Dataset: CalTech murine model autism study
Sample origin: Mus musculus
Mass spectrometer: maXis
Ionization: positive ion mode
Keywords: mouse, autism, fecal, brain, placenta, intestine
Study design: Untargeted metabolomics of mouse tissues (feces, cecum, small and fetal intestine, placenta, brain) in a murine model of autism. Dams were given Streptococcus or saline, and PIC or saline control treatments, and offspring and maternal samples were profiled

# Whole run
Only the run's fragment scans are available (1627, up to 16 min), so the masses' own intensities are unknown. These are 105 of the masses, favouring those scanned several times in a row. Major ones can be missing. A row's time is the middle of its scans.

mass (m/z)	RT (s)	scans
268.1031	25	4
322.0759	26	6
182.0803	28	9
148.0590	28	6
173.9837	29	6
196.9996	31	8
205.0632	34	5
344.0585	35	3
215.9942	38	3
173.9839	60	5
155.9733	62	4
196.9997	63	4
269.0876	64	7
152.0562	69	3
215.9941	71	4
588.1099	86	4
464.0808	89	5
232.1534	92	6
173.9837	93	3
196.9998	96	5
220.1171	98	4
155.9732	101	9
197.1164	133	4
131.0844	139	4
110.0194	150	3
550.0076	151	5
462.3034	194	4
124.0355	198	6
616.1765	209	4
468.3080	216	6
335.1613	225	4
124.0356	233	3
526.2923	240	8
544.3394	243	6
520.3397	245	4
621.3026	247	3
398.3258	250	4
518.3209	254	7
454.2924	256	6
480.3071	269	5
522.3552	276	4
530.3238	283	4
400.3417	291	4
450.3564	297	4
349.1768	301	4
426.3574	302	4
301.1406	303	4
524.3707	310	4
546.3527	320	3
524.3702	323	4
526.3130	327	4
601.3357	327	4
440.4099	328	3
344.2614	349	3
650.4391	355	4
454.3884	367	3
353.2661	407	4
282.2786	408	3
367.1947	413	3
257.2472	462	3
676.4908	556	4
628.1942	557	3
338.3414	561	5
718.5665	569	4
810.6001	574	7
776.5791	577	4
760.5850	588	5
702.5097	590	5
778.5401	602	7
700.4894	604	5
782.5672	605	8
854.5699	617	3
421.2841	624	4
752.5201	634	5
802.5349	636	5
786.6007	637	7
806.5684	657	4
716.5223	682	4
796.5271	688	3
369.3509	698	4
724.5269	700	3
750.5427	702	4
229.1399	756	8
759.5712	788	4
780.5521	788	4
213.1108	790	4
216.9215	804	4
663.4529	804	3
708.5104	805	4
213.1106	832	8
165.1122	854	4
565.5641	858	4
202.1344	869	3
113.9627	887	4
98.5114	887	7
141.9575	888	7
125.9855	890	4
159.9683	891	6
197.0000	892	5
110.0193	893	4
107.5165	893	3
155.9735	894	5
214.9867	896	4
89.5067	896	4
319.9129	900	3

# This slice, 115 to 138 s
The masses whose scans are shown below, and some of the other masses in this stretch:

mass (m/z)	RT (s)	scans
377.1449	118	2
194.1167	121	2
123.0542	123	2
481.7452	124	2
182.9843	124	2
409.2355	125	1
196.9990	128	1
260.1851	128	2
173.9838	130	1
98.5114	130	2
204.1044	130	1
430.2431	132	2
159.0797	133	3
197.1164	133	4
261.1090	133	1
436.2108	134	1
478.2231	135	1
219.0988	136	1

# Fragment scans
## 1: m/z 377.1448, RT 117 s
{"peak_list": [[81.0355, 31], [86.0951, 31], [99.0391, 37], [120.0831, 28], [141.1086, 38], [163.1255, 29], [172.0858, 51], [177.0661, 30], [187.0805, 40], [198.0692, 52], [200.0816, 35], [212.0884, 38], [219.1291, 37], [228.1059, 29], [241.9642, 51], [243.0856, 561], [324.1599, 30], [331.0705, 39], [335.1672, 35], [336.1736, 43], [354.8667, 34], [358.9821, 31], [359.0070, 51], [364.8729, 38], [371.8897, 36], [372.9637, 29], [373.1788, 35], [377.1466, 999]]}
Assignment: Small ions: 86.0951 C5H12N+. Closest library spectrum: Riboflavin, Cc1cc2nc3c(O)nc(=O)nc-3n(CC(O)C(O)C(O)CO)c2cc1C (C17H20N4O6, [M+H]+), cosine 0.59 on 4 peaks; too weak to name it.

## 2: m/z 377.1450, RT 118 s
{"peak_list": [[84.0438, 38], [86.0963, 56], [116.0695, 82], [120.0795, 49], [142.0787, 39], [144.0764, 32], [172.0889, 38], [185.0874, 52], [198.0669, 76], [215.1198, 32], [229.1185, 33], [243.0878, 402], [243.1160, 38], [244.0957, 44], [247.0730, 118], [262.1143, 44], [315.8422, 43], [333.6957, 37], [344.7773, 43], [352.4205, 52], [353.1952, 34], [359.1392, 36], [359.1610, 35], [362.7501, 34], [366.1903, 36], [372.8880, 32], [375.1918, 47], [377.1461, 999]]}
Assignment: Small ions: 120.0795 C8H10N+, 116.0695 C5H10NO2+, 86.0963 C5H12N+, 84.0438 C4H6NO+. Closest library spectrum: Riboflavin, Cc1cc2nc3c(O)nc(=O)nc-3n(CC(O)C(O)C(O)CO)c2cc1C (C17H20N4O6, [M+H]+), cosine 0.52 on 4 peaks; too weak to name it.

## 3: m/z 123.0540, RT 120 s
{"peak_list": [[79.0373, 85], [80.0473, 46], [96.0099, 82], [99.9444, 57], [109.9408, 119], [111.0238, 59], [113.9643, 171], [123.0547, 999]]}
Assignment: Ion formula probably C6H7N2O+. The call may need more than this one scan.

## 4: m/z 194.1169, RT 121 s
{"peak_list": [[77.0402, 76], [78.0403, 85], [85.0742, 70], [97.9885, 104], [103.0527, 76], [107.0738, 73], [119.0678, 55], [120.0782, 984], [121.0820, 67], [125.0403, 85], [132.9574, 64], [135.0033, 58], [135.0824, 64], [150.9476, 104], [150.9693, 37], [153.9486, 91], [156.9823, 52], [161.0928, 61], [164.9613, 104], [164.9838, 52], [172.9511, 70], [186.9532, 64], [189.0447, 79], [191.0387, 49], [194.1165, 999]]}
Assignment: The ion is C11H16NO2+.

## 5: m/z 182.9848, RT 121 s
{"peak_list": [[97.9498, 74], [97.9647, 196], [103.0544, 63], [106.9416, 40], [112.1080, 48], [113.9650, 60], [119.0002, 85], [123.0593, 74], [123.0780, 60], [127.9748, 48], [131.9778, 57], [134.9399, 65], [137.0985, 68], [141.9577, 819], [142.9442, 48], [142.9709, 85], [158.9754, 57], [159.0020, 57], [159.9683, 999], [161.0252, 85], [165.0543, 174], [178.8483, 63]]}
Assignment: Reads as inorganic or metal-containing ion.

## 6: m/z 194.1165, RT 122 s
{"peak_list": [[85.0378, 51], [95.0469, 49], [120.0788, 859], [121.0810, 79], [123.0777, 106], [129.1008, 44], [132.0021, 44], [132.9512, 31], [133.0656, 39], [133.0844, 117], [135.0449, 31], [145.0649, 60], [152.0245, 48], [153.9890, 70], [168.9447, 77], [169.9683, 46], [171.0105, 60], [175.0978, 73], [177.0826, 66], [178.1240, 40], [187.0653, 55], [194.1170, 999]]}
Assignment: Ion formula probably C11H16NO2+. Some main peaks are unassigned, so the spectrum may be mixed.

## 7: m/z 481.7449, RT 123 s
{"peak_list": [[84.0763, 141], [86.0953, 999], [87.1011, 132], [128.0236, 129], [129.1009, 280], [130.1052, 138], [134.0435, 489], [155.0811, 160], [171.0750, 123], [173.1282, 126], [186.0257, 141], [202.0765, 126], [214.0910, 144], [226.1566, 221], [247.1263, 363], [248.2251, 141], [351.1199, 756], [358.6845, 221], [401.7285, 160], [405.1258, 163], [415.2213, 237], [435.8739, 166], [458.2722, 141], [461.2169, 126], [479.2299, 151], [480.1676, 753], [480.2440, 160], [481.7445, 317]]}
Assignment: Small ions: 171.0750 C7H11N2O3+, 86.0953 C5H12N+.

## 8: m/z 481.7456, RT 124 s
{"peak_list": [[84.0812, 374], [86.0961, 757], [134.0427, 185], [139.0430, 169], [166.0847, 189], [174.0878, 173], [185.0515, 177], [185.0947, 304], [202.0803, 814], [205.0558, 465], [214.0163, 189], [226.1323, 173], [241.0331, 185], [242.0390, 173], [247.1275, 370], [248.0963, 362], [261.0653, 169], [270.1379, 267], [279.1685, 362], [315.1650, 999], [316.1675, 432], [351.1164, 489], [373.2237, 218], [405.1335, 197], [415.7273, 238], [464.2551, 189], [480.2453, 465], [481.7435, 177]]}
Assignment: Small ions: 86.0961 C5H12N+, 84.0812 C5H10N+.

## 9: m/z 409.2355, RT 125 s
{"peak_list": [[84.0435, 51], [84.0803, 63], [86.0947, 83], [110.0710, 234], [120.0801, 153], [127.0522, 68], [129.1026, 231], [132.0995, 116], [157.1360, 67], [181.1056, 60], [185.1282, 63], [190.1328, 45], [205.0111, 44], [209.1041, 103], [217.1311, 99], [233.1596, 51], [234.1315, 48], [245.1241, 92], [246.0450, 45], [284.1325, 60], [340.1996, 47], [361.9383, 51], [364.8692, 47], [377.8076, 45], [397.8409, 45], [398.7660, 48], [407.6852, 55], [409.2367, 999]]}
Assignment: Small ions: 120.0801 C8H10N+, 84.0803 C5H10N+, 84.0435 C4H6NO+.

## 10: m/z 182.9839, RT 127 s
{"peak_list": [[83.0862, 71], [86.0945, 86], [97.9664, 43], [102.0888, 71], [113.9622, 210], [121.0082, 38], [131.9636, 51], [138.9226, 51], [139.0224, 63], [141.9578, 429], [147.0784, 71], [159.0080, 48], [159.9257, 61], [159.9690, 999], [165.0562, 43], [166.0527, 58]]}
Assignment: Reads as inorganic or metal-containing ion.

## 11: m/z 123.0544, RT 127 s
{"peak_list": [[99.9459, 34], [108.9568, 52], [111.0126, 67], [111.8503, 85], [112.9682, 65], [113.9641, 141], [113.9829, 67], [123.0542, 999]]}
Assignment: Ion formula probably C6H7N2O+. A better scan would help confirm this.

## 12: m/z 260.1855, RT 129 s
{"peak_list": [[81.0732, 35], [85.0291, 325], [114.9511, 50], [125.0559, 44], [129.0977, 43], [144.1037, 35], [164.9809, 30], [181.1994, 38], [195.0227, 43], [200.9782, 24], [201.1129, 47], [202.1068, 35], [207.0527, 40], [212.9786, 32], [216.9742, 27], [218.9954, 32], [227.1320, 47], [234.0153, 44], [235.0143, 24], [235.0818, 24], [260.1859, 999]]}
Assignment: The ion is C13H26NO4+.

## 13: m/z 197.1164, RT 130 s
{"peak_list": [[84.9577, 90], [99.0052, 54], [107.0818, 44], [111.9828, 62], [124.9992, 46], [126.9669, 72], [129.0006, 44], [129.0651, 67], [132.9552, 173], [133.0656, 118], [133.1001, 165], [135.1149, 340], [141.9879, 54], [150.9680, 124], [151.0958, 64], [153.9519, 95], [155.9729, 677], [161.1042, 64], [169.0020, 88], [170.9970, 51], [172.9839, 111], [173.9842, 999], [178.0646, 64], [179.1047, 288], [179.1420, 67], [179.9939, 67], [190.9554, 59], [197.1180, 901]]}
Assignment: Precursor loses H2O to 179.1047, CH2O2 + H2O to 133.1001. Small ions: 133.1001 C10H13+.

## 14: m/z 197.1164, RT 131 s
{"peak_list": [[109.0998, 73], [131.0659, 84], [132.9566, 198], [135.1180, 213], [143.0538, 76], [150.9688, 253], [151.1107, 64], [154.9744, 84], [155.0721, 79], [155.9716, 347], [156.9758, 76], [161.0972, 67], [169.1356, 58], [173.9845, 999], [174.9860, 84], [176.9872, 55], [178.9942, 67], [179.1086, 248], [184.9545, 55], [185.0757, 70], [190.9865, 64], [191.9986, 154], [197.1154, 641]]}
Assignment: The ion is C11H17O3+. Some main peaks are unassigned, so the spectrum may be mixed.

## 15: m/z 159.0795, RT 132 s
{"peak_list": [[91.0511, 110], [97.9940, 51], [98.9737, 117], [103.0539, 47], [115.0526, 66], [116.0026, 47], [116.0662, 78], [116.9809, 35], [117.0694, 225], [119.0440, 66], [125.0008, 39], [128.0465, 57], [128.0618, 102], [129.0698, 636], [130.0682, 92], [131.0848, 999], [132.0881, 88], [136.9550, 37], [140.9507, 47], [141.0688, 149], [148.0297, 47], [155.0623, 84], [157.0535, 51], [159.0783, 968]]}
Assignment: Likely formula C11H10O ([M+H]+, ion C11H11O+).
Chance of each structure for C11H10O [M+H]+:
- 0.22 2-naphthalenemethanol, OCc1ccc2ccccc2c1
- 0.78 other
Fragment ions:
- 103.0539: C8H7+
- 115.0526: C9H7+
- 117.0694: C9H9+
- 128.0618: C10H8+•
- 129.0698: C10H9+
- 131.0848: C10H11+
- 141.0688: C11H9+
- 159.0783: C11H11O+ (precursor)

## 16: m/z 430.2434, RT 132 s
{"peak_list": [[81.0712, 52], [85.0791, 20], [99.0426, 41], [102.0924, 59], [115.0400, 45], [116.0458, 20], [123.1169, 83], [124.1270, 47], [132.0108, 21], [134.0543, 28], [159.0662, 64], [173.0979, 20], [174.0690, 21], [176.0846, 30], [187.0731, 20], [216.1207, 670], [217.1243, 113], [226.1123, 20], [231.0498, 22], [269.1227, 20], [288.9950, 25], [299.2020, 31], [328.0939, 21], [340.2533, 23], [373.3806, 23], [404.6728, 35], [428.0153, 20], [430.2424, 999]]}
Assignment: [M+H]+ of C21H35NO8; best candidate, uncertain: COC(=O)CCC(=O)OCCN1C(C)(C)CC(OC(=O)CCC(=O)OC)CC1(C)C. A better scan would help confirm this.
Chance of each structure for C21H35NO8 [M+H]+:
- 0.57 COC(=O)CCC(=O)OCCN1C(C)(C)CC(OC(=O)CCC(=O)OC)CC1(C)C
- 0.43 other
Fragment ions:
- 99.0426: C5H7O2+
- 123.1169: C9H15+
- 216.1207: C10H18NO4+
- 430.2424: C21H36NO8+ (precursor)

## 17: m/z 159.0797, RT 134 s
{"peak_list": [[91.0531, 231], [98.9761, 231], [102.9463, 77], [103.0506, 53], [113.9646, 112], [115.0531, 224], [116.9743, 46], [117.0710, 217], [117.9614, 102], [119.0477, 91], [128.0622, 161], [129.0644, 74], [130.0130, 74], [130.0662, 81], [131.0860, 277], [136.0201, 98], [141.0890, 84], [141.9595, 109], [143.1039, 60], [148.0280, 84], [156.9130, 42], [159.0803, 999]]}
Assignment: The ion is C11H11O+.

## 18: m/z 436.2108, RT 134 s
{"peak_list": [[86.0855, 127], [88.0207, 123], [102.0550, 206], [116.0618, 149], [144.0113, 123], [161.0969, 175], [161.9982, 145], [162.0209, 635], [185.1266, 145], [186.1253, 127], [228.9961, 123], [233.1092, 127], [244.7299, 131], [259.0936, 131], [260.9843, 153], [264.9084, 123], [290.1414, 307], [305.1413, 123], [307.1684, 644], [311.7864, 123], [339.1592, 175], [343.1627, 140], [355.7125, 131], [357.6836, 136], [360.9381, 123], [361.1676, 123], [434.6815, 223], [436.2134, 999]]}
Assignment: Precursor loses C5H7NO3 to 307.1684. Small ions: 102.0550 C4H8NO2+. Formula candidates: C18H34N3O7S+ 0.25.

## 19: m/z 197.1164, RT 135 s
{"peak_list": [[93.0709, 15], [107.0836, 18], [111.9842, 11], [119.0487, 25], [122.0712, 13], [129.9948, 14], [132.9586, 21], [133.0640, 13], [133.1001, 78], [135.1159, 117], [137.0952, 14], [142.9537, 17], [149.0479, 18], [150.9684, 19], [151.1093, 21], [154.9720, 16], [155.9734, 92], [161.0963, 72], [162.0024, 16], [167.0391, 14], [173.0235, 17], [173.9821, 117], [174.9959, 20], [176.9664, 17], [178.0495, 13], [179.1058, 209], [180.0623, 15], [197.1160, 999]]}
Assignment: [M+H]+ of C11H16O3; best candidate, uncertain: Loliolide, CC1(C)CC(O)CC2(C)OC(=O)C=C12. A better scan would help confirm this.
Chance of each structure for C11H16O3 [M+H]+:
- 0.52 Loliolide, CC1(C)CC(O)CC2(C)OC(=O)C=C12
- 0.48 other
Fragment ions:
- 119.0487: C8H7O+
- 133.0640: C9H9O+
- 133.1001: C10H13+
- 135.1159: C10H15+
- 137.0952: C9H13O+
- 179.1058: C11H15O2+
- 197.1160: C11H17O3+ (precursor)

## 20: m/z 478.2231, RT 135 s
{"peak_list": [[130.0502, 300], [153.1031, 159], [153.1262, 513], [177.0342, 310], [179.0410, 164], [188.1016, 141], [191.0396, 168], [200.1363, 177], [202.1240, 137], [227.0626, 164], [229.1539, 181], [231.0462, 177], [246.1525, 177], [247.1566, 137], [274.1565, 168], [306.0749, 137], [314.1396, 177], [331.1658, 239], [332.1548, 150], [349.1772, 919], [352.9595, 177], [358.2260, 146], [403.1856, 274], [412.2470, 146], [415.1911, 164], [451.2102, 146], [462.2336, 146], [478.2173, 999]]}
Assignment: Precursor loses HCN to 451.2102, C5H7NO3 to 349.1772.

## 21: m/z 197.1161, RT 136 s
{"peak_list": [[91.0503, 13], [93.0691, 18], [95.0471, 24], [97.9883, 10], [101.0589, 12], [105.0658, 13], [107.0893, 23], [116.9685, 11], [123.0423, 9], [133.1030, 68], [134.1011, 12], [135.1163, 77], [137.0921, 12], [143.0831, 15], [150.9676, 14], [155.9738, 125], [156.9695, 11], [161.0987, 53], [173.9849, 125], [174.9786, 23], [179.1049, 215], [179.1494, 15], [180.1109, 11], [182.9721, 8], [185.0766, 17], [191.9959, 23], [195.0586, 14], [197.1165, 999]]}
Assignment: [M+H]+ of C11H16O3; best candidate, uncertain: Loliolide, CC1(C)CC(O)CC2(C)OC(=O)C=C12.

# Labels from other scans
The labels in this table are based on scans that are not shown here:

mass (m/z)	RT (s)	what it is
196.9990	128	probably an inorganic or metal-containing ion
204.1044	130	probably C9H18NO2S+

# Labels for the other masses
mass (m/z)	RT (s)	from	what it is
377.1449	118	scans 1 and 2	unknown
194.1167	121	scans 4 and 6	probably C11H16NO2+
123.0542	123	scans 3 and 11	tentatively C6H7N2O+
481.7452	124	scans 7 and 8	unknown
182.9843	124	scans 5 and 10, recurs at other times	probably an inorganic or metal-containing ion (perhaps background, or a peak's tail)
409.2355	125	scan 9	unknown
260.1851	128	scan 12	probably C13H26NO4+
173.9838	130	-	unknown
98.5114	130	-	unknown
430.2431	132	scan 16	tentatively COC(=O)CCC(=O)OCCN1C(C)(C)CC(OC(=O)CCC(=O)OC)CC1(C)C, C21H35NO8 [M+H]+, usually a lab contaminant
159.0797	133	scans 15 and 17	probably C11H10O [M+H]+
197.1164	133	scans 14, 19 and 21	tentatively Loliolide, C11H16O3 [M+H]+
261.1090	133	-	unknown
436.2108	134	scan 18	unknown
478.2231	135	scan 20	unknown
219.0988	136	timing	probably [M+Na]+ of the molecule that gives 197.1164 (tentatively Loliolide)

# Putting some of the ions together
- At 133 s, 2 masses probably come from one molecule, tentatively Loliolide (C11H16O3): 197.1164 [M+H]+ and 219.0988 [M+Na]+.